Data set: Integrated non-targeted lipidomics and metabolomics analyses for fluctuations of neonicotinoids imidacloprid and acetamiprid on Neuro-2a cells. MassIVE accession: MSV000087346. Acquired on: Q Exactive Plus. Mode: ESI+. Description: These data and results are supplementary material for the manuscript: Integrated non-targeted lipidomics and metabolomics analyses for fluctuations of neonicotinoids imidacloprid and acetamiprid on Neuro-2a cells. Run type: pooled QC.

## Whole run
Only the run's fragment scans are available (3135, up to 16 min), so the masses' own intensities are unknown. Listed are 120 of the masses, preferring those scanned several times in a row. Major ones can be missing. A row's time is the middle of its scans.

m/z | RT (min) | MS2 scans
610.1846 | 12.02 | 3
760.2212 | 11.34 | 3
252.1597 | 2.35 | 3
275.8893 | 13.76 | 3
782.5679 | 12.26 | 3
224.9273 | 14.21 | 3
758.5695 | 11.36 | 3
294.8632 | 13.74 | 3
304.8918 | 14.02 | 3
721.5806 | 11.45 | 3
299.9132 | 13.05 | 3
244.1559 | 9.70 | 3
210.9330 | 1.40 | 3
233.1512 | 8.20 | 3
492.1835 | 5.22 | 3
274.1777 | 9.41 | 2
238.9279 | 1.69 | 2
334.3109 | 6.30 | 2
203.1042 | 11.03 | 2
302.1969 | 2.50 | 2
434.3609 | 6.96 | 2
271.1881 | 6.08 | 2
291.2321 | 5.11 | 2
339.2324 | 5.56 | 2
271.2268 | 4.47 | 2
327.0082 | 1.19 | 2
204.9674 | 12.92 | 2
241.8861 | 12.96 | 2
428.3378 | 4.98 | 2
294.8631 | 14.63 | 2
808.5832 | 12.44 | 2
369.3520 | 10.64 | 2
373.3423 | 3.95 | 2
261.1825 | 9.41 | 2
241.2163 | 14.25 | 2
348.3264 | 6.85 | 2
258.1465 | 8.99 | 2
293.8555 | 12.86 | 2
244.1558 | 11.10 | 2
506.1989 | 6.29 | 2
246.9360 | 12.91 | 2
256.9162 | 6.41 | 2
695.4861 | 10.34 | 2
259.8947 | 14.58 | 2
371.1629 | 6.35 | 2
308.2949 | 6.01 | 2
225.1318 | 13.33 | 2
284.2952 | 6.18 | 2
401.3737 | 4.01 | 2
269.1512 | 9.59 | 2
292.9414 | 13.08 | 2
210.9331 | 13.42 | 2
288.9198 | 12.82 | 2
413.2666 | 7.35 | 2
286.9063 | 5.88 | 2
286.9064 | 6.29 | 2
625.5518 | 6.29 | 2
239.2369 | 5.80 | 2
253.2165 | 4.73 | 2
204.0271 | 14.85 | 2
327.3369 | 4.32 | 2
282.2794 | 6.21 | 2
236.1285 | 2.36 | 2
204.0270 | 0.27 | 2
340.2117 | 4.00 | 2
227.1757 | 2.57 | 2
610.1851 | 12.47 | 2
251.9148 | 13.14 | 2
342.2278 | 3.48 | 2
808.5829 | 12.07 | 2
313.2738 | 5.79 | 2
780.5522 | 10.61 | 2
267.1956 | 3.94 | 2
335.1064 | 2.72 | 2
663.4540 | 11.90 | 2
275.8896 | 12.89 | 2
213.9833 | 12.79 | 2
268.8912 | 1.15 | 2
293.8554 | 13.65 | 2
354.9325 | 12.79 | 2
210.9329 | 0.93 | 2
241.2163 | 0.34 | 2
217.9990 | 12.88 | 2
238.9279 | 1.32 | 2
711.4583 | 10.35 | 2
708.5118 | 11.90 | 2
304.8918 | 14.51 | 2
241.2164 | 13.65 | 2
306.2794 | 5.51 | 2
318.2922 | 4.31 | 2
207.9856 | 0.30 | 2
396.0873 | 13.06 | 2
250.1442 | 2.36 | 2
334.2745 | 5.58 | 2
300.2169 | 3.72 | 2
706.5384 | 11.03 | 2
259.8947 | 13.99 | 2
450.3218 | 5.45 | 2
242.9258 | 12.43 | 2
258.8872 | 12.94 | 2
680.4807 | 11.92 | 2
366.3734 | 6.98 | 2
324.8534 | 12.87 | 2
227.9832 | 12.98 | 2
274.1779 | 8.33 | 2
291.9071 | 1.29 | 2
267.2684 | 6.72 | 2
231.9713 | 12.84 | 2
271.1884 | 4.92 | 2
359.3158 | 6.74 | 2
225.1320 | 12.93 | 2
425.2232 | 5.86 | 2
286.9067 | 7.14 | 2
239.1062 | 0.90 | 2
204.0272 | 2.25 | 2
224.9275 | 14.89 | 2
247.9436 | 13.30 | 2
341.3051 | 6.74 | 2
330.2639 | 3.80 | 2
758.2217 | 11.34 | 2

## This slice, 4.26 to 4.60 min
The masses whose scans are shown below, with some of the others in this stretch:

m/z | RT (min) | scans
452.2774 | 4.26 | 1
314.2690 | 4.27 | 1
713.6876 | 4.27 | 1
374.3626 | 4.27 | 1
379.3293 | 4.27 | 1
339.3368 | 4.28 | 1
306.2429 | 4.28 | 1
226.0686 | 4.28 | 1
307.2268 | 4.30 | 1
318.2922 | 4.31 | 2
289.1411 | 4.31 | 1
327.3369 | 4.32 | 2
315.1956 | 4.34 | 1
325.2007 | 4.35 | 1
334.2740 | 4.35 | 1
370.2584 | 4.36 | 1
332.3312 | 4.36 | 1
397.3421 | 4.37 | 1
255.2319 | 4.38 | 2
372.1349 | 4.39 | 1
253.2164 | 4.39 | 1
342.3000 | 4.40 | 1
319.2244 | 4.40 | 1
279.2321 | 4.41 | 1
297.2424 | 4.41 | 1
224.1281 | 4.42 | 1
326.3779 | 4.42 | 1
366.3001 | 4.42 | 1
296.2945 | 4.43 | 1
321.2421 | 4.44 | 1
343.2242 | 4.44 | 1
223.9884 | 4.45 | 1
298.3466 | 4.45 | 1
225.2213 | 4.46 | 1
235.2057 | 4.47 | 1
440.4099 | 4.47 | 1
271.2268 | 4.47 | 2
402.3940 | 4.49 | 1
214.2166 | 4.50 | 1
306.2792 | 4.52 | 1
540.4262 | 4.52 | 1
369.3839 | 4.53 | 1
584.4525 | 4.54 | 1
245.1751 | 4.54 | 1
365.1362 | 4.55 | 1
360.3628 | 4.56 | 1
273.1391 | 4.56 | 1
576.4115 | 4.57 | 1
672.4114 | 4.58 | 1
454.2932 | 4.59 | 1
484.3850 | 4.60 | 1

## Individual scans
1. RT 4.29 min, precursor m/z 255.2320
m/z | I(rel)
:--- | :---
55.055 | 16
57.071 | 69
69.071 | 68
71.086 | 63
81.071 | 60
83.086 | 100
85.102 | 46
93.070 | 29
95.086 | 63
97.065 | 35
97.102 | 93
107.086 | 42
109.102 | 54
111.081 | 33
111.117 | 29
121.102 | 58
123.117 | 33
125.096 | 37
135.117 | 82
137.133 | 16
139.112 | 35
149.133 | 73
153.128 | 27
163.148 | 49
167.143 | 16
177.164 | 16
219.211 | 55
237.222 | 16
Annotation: Ion formula C16H31O2+; adduct and structure open. Estimated probability 1.00. Likely class: Fatty Acyls.
Peak assignments: m/z 55.055 C4H7+ | m/z 57.071 C4H9+ | m/z 69.071 C5H9+ | m/z 71.086 C5H11+ | m/z 81.071 C6H9+ | m/z 83.086 C6H11+ | m/z 85.102 C6H13+ | m/z 93.070 C7H9+ | m/z 95.086 C7H11+ | m/z 97.065 C6H9O+ | m/z 97.102 C7H13+ | m/z 107.086 C8H11+ | m/z 109.102 C8H13+ | m/z 111.081 C7H11O+ | m/z 111.117 C8H15+ | m/z 121.102 C9H13+ | m/z 123.117 C9H15+ | m/z 125.096 C8H13O+ | m/z 135.117 C10H15+ | m/z 137.133 C10H17+ | m/z 139.112 C9H15O+ | m/z 153.128 C10H17O+ | m/z 167.143 C11H19O+ (C5H12O lost) | m/z 177.164 C13H21+ | m/z 219.211 C16H27+ (2 H2O lost) | m/z 237.222 C16H29O+ (H2O lost)

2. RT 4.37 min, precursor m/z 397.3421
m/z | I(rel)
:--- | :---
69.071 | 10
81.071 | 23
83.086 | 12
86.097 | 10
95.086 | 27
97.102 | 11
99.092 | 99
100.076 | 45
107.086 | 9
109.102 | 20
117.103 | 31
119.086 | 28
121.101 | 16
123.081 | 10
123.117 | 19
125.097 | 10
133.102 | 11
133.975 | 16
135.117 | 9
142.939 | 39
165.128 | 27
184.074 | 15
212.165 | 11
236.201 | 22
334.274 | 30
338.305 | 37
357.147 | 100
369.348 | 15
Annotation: Precursor loses CO to 369.348. Fragments with one fitting formula: 165.128 C11H17O+, 135.117 C10H15+, 133.102 C10H13+, 125.097 C8H13O+, 123.117 C9H15+, 123.081 C8H11O+, 121.101 C9H13+, 119.086 C9H11+, 117.103 C5H13N2O+, 109.102 C8H13+, 107.086 C8H11+, 100.076 C5H10NO+, 99.092 C5H11N2+, 97.102 C7H13+, 95.086 C7H11+, 86.097 C5H12N+, 83.086 C6H11+, 69.071 C5H9+. No formula scored well. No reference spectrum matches.

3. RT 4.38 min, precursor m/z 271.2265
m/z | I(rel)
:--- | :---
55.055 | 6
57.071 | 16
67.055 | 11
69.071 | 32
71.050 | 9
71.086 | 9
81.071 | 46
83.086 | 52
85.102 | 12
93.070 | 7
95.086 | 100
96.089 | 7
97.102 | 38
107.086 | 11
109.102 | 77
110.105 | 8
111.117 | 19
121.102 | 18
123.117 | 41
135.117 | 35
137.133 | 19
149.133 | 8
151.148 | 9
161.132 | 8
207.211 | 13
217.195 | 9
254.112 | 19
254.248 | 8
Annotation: Ion C16H31O3+, likely [M+H]+ of C16H30O3; structure open. Estimated probability 0.91. Likely class: Fatty Acyls.
Peak assignments: m/z 55.055 C4H7+ | m/z 57.071 C4H9+ | m/z 67.055 C5H7+ | m/z 69.071 C5H9+ | m/z 71.050 C4H7O+ | m/z 71.086 C5H11+ | m/z 81.071 C6H9+ | m/z 83.086 C6H11+ | m/z 85.102 C6H13+ | m/z 93.070 C7H9+ | m/z 95.086 C7H11+ | m/z 97.102 C7H13+ | m/z 107.086 C8H11+ | m/z 109.102 C8H13+ | m/z 111.117 C8H15+ | m/z 121.102 C9H13+ | m/z 123.117 C9H15+ | m/z 135.117 C10H15+ | m/z 137.133 C10H17+ | m/z 149.133 C11H17+ | m/z 151.148 C11H19+ | m/z 207.211 C15H27+ (CH2O2 + H2O lost) | m/z 217.195 C16H25+ (3 H2O lost)

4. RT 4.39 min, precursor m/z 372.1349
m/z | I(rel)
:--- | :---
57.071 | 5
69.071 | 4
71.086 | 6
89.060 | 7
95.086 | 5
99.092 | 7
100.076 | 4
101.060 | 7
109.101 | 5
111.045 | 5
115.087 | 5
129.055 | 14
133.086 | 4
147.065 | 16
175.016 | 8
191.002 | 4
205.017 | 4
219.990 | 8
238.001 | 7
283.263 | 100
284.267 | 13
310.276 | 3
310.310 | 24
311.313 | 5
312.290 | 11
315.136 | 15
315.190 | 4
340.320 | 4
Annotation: Fragments with one fitting formula: 129.055 C6H9O3+, 109.101 C8H13+, 101.060 C5H9O2+, 99.092 C5H11N2+, 95.086 C7H11+, 89.060 C4H9O2+, 57.071 C4H9+. No formula scored well. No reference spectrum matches.

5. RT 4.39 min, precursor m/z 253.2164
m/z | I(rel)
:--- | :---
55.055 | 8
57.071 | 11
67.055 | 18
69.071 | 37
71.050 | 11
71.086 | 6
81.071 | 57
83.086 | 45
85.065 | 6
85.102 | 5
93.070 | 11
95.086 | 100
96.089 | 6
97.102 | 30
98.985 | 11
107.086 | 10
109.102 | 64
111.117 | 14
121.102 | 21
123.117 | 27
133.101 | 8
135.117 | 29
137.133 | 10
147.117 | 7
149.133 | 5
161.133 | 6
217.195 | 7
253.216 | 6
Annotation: Comes out with scan 3, and together they fit one molecule, C16H30O3, as [M+H]+ there and [M+H-H2O]+ here. So this ion is probably C16H29O2+.
Peak assignments: m/z 55.055 C4H7+ | m/z 57.071 C4H9+ | m/z 67.055 C5H7+ | m/z 69.071 C5H9+ | m/z 71.050 C4H7O+ | m/z 71.086 C5H11+ | m/z 81.071 C6H9+ | m/z 83.086 C6H11+ | m/z 85.065 C5H9O+ | m/z 85.102 C6H13+ | m/z 93.070 C7H9+ | m/z 95.086 C7H11+ | m/z 97.102 C7H13+ | m/z 107.086 C8H11+ | m/z 109.102 C8H13+ | m/z 111.117 C8H15+ | m/z 121.102 C9H13+ | m/z 123.117 C9H15+ | m/z 135.117 C10H15+ | m/z 137.133 C10H17+ | m/z 149.133 C11H17+ | m/z 253.216 C16H29O2+ (precursor)

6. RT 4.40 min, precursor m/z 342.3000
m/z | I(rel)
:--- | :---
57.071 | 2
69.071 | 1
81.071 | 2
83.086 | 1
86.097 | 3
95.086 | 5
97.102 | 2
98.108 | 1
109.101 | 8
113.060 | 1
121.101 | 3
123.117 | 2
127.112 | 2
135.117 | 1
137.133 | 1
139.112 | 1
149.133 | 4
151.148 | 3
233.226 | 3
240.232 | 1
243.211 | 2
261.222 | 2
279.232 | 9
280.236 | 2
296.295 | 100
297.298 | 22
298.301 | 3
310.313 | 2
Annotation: Ion C20H40NO3+, likely [M+H]+ of C20H39NO3; structure open. Estimated probability 0.73.
Peak assignments: m/z 95.086 C7H11+ | m/z 109.101 C8H13+ | m/z 149.133 C11H17+ | m/z 279.232 C18H31O2+ | m/z 296.295 C19H38NO+ (CH2O2 lost)

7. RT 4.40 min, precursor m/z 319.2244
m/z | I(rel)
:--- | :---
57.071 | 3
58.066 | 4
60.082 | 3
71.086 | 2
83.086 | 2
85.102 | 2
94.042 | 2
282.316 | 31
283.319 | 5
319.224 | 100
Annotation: Best ion formula, uncertain: C18H32NaO3+. This ion alone may not settle the call.

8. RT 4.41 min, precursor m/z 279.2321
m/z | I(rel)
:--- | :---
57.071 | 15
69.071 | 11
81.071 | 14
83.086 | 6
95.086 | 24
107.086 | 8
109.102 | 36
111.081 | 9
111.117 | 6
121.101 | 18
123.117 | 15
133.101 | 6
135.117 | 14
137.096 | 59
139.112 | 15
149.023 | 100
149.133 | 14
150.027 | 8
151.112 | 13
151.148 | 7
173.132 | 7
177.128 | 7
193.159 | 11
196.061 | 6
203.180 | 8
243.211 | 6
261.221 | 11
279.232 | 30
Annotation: Ion formula C18H31O2+; adduct and structure open. Estimated probability 0.99.
Peak assignments: m/z 57.071 C4H9+ | m/z 69.071 C5H9+ | m/z 81.071 C6H9+ | m/z 83.086 C6H11+ | m/z 95.086 C7H11+ | m/z 107.086 C8H11+ | m/z 109.102 C8H13+ | m/z 111.081 C7H11O+ | m/z 111.117 C8H15+ | m/z 121.101 C9H13+ | m/z 123.117 C9H15+ | m/z 133.101 C10H13+ | m/z 135.117 C10H15+ | m/z 137.096 C9H13O+ | m/z 139.112 C9H15O+ | m/z 149.133 C11H17+ | m/z 151.112 C10H15O+ | m/z 151.148 C11H19+ | m/z 177.128 C12H17O+ | m/z 193.159 C13H21O+ (C5H10O lost) | m/z 203.180 C15H23+ (C3H8O2 lost) | m/z 243.211 C18H27+ (2 H2O lost) | m/z 279.232 C18H31O2+ (precursor)

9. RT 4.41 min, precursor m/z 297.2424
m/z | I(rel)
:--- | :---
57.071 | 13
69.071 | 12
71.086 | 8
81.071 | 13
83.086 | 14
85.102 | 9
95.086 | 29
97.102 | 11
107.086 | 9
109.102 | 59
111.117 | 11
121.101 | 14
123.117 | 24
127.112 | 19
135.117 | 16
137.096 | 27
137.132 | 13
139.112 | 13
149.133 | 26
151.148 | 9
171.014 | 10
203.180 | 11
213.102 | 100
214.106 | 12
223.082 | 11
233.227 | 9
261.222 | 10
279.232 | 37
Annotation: Ion C18H33O3+, likely [M+H]+ of C18H32O3; structure open. Estimated probability 0.81.
Peak assignments: m/z 57.071 C4H9+ | m/z 69.071 C5H9+ | m/z 71.086 C5H11+ | m/z 81.071 C6H9+ | m/z 83.086 C6H11+ | m/z 85.102 C6H13+ | m/z 95.086 C7H11+ | m/z 97.102 C7H13+ | m/z 107.086 C8H11+ | m/z 109.102 C8H13+ | m/z 111.117 C8H15+ | m/z 121.101 C9H13+ | m/z 123.117 C9H15+ | m/z 127.112 C8H15O+ | m/z 135.117 C10H15+ | m/z 137.096 C9H13O+ | m/z 137.132 C10H17+ | m/z 139.112 C9H15O+ | m/z 149.133 C11H17+ | m/z 151.148 C11H19+ | m/z 203.180 C15H23+ | m/z 233.227 C17H29+ (CH2O2 + H2O lost) | m/z 261.222 C18H29O+ (2 H2O lost) | m/z 279.232 C18H31O2+ (H2O lost)

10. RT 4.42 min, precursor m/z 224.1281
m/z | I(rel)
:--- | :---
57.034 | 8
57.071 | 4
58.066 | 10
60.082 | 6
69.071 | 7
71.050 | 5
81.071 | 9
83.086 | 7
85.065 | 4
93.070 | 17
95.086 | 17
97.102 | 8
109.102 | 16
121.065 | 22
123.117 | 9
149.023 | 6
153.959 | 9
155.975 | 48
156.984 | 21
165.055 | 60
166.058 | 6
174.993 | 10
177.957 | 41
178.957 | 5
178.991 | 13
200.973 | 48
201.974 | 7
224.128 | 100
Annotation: Best ion formula, uncertain: C12H18NO3+.

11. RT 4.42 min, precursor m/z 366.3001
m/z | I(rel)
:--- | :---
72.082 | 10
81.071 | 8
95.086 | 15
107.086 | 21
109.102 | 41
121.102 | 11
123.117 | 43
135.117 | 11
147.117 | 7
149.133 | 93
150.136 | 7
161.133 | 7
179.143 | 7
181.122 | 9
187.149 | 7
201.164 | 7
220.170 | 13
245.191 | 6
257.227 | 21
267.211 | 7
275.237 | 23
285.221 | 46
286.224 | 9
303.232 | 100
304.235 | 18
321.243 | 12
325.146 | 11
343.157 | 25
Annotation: Ion C22H40NO3+, likely [M+NH4]+ of C22H36O3; structure open. Estimated probability 0.97. Likely class: Prenol lipids.
Peak assignments: m/z 81.071 C6H9+ | m/z 95.086 C7H11+ | m/z 107.086 C8H11+ | m/z 109.102 C8H13+ | m/z 121.102 C9H13+ | m/z 123.117 C9H15+ | m/z 135.117 C10H15+ | m/z 147.117 C11H15+ | m/z 149.133 C11H17+ | m/z 161.133 C12H17+ | m/z 179.143 C12H19O+ | m/z 181.122 C11H17O2+ | m/z 187.149 C14H19+ | m/z 201.164 C15H21+ | m/z 220.170 C14H22NO+ | m/z 257.227 C19H29+ | m/z 267.211 C20H27+ | m/z 275.237 C19H31O+ (C3H9NO2 lost) | m/z 285.221 C20H29O+ | m/z 303.232 C20H31O2+ | m/z 321.243 C20H33O3+ (C2H7N lost)

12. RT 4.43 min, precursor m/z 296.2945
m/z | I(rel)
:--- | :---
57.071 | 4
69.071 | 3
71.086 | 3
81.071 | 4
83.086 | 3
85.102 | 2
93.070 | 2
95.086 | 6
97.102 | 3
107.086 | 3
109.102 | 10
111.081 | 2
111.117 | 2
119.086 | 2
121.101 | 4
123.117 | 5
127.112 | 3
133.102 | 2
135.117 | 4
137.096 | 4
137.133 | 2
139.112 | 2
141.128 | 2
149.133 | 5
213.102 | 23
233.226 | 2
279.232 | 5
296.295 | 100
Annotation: Ion formula C19H38NO+; adduct and structure open. Possibly formed in the source. Estimated probability 0.94.
Peak assignments: m/z 57.071 C4H9+ | m/z 69.071 C5H9+ | m/z 71.086 C5H11+ | m/z 81.071 C6H9+ | m/z 83.086 C6H11+ | m/z 85.102 C6H13+ | m/z 93.070 C7H9+ | m/z 95.086 C7H11+ | m/z 97.102 C7H13+ | m/z 107.086 C8H11+ | m/z 109.102 C8H13+ | m/z 111.081 C7H11O+ | m/z 111.117 C8H15+ | m/z 119.086 C9H11+ | m/z 121.101 C9H13+ | m/z 123.117 C9H15+ | m/z 127.112 C8H15O+ | m/z 133.102 C10H13+ | m/z 135.117 C10H15+ | m/z 137.096 C9H13O+ | m/z 137.133 C10H17+ | m/z 139.112 C9H15O+ | m/z 141.128 C9H17O+ | m/z 149.133 C11H17+ | m/z 296.295 C19H38NO+ (precursor)

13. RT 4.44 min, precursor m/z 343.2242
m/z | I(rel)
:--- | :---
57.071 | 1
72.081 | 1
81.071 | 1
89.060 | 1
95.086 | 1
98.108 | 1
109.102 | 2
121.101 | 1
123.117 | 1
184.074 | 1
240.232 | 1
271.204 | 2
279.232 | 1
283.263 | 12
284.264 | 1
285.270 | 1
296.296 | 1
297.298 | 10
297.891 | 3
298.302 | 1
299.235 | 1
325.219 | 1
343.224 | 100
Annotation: Ion formula C20H32NaO3+; adduct and structure open. This ion alone may not settle the call.

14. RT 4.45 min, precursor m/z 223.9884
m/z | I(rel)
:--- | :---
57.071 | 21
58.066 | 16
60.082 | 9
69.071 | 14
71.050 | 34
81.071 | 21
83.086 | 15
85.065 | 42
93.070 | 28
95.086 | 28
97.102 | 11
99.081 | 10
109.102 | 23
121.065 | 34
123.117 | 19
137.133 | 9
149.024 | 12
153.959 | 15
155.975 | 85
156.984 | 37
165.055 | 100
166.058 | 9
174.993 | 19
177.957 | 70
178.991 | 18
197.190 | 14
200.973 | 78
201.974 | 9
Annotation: No formula scored well. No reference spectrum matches.

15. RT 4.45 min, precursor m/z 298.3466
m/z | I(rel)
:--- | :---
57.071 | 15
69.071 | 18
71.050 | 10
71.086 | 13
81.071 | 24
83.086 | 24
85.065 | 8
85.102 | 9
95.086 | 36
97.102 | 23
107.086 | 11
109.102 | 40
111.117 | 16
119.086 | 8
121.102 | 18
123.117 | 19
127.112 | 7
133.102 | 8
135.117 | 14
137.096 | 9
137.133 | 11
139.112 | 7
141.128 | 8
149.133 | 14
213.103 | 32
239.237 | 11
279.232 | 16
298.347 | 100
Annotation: Fragments with one fitting formula: 97.102 C7H13+, 95.086 C7H11+, 85.102 C6H13+, 85.065 C5H9O+, 83.086 C6H11+, 81.071 C6H9+, 71.086 C5H11+, 71.050 C4H7O+, 69.071 C5H9+. No formula scored well. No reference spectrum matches.

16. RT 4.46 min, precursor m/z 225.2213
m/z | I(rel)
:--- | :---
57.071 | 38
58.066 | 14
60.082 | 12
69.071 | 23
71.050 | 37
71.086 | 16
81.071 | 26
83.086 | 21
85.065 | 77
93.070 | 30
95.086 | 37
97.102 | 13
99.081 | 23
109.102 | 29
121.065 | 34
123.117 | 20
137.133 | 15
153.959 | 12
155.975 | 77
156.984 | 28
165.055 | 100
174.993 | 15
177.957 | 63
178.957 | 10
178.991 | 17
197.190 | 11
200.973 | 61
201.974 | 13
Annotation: Ion C15H29O+, likely [M+H]+ of C15H28O; structure open.

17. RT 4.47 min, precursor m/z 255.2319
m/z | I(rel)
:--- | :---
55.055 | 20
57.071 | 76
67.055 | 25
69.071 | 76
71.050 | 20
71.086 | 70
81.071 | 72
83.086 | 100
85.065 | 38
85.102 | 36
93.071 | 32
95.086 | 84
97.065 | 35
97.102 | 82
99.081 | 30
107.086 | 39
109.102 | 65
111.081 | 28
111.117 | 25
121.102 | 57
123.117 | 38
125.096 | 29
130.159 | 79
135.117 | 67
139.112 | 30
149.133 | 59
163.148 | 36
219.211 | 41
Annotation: Ion formula C16H31O2+; adduct and structure open. Estimated probability 1.00. Likely class: Fatty Acyls.
Peak assignments: m/z 55.055 C4H7+ | m/z 57.071 C4H9+ | m/z 67.055 C5H7+ | m/z 69.071 C5H9+ | m/z 71.050 C4H7O+ | m/z 71.086 C5H11+ | m/z 81.071 C6H9+ | m/z 83.086 C6H11+ | m/z 85.065 C5H9O+ | m/z 85.102 C6H13+ | m/z 93.071 C7H9+ | m/z 95.086 C7H11+ | m/z 97.065 C6H9O+ | m/z 97.102 C7H13+ | m/z 99.081 C6H11O+ | m/z 107.086 C8H11+ | m/z 109.102 C8H13+ | m/z 111.081 C7H11O+ | m/z 111.117 C8H15+ | m/z 121.102 C9H13+ | m/z 123.117 C9H15+ | m/z 125.096 C8H13O+ | m/z 135.117 C10H15+ | m/z 139.112 C9H15O+ | m/z 219.211 C16H27+ (2 H2O lost)

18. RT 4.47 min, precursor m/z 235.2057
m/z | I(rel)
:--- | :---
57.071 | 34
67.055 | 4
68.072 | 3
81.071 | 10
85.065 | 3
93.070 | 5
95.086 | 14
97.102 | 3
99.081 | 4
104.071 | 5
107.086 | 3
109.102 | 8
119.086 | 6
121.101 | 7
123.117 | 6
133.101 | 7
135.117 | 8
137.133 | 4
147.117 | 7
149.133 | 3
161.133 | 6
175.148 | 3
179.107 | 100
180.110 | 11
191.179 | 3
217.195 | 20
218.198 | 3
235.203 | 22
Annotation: Comes out with scan 3, and the two masses fit one molecule, C16H30O3, as [M+H]+ there and [M+H-2H2O]+ here. That would make the ion C16H27O+.

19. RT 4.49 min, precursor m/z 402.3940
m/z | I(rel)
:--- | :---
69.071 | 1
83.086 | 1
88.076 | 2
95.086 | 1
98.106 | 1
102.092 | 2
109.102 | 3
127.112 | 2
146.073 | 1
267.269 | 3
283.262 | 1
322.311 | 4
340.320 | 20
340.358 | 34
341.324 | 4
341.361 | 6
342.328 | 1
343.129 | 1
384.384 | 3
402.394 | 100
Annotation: Best ion formula, uncertain: C24H52NO3+. Estimated probability 0.60.
Peak assignments: m/z 88.076 C4H10NO+ | m/z 102.092 C5H12NO+ | m/z 109.102 C8H13+ | m/z 127.112 C8H15O+ | m/z 322.311 C21H40NO+ | m/z 340.358 C22H46NO+ (C2H6O2 lost) | m/z 384.384 C24H50NO2+ (H2O lost) | m/z 402.394 C24H52NO3+ (precursor)
Structure candidates for C24H51NO3 [M+H]+, most likely first: 2-[2-(2-hydroxyethoxy)ethyl-octadecylamino]ethanol, CCCCCCCCCCCCCCCCCCN(CCO)CCOCCO 0.15 | none of these 0.85

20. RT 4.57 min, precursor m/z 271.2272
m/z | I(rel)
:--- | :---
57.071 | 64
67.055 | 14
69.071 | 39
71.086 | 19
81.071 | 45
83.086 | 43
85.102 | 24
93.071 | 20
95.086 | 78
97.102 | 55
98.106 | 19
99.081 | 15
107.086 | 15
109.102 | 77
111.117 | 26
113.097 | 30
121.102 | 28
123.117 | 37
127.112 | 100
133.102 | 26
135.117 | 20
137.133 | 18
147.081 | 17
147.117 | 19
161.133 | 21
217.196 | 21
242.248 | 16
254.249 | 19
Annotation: Ion formula C16H31O3+; adduct and structure open. Estimated probability 1.00.
Peak assignments: m/z 57.071 C4H9+ | m/z 67.055 C5H7+ | m/z 69.071 C5H9+ | m/z 71.086 C5H11+ | m/z 81.071 C6H9+ | m/z 83.086 C6H11+ | m/z 85.102 C6H13+ | m/z 93.071 C7H9+ | m/z 95.086 C7H11+ | m/z 97.102 C7H13+ | m/z 99.081 C6H11O+ | m/z 107.086 C8H11+ | m/z 109.102 C8H13+ | m/z 111.117 C8H15+ | m/z 113.097 C7H13O+ | m/z 121.102 C9H13+ | m/z 123.117 C9H15+ | m/z 127.112 C8H15O+ | m/z 133.102 C10H13+ | m/z 135.117 C10H15+ | m/z 137.133 C10H17+ | m/z 147.117 C11H15+ | m/z 217.196 C16H25+ (3 H2O lost)

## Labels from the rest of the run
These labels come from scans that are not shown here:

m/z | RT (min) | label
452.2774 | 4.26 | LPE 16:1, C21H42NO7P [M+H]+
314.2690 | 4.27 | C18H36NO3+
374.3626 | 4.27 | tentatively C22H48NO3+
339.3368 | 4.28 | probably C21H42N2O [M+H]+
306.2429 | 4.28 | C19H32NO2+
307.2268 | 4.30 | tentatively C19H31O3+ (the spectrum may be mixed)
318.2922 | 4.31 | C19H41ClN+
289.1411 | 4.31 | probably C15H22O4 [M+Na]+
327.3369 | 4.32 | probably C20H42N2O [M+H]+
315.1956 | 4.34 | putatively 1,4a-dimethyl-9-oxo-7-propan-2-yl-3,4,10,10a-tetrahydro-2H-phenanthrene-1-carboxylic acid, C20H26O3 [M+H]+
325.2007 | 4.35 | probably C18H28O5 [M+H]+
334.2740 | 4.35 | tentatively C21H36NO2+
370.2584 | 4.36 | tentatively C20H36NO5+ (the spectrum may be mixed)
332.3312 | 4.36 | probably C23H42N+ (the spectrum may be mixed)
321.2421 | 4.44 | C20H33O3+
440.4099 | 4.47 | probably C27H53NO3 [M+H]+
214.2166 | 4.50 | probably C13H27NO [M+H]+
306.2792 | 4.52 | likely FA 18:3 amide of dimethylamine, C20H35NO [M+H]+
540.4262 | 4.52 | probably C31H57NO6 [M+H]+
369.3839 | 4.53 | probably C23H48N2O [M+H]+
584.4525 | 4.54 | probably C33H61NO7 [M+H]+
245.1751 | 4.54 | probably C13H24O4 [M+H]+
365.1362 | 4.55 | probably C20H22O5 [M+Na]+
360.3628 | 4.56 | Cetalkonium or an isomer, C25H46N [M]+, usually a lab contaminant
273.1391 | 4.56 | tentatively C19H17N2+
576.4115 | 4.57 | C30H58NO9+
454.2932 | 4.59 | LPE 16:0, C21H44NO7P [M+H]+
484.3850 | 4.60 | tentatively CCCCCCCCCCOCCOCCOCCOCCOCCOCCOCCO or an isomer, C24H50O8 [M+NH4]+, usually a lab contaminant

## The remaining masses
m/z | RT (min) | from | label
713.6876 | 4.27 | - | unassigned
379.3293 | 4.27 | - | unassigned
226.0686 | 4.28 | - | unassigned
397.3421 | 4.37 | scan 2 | unassigned
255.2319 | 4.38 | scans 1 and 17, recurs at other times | C16H31O2+ (perhaps background, or a peak's tail)
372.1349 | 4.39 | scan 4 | unassigned
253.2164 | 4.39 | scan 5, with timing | probably [M+H-H2O]+ of the molecule that gives 271.2268 (C16H30O3)
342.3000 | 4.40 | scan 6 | probably C20H39NO3 [M+H]+
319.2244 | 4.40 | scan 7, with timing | probably [M+Na]+ of the molecule that gives 297.2424 (C18H32O3)
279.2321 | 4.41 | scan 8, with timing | probably [M+H-H2O]+ of the molecule that gives 297.2424 (C18H32O3)
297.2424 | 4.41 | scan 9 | probably C18H32O3 [M+H]+
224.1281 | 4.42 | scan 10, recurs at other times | tentatively C12H18NO3+ (perhaps background, or a peak's tail)
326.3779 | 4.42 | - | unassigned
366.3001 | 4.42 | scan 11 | probably C22H36O3 [M+NH4]+
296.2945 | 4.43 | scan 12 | probably C19H38NO+
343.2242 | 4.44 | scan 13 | probably C20H32NaO3+
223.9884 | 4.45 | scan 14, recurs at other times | unassigned (perhaps background, or a peak's tail)
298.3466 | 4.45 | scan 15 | unassigned
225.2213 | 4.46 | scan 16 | probably C15H28O [M+H]+
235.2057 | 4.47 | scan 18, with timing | probably [M+H-2H2O]+ of the molecule that gives 271.2268 (C16H30O3)
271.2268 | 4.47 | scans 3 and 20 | probably C16H30O3 [M+H]+
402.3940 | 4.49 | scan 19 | tentatively C24H52NO3+
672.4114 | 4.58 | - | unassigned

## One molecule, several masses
- At 4.41 min, 3 masses probably come from one molecule, C18H32O3: 297.2424 [M+H]+, 319.2244 [M+Na]+ and 279.2321 [M+H-H2O]+.
- At 4.47 min, 3 masses probably come from one molecule, C16H30O3: 271.2268 [M+H]+, 253.2164 [M+H-H2O]+ and 235.2057 [M+H-2H2O]+.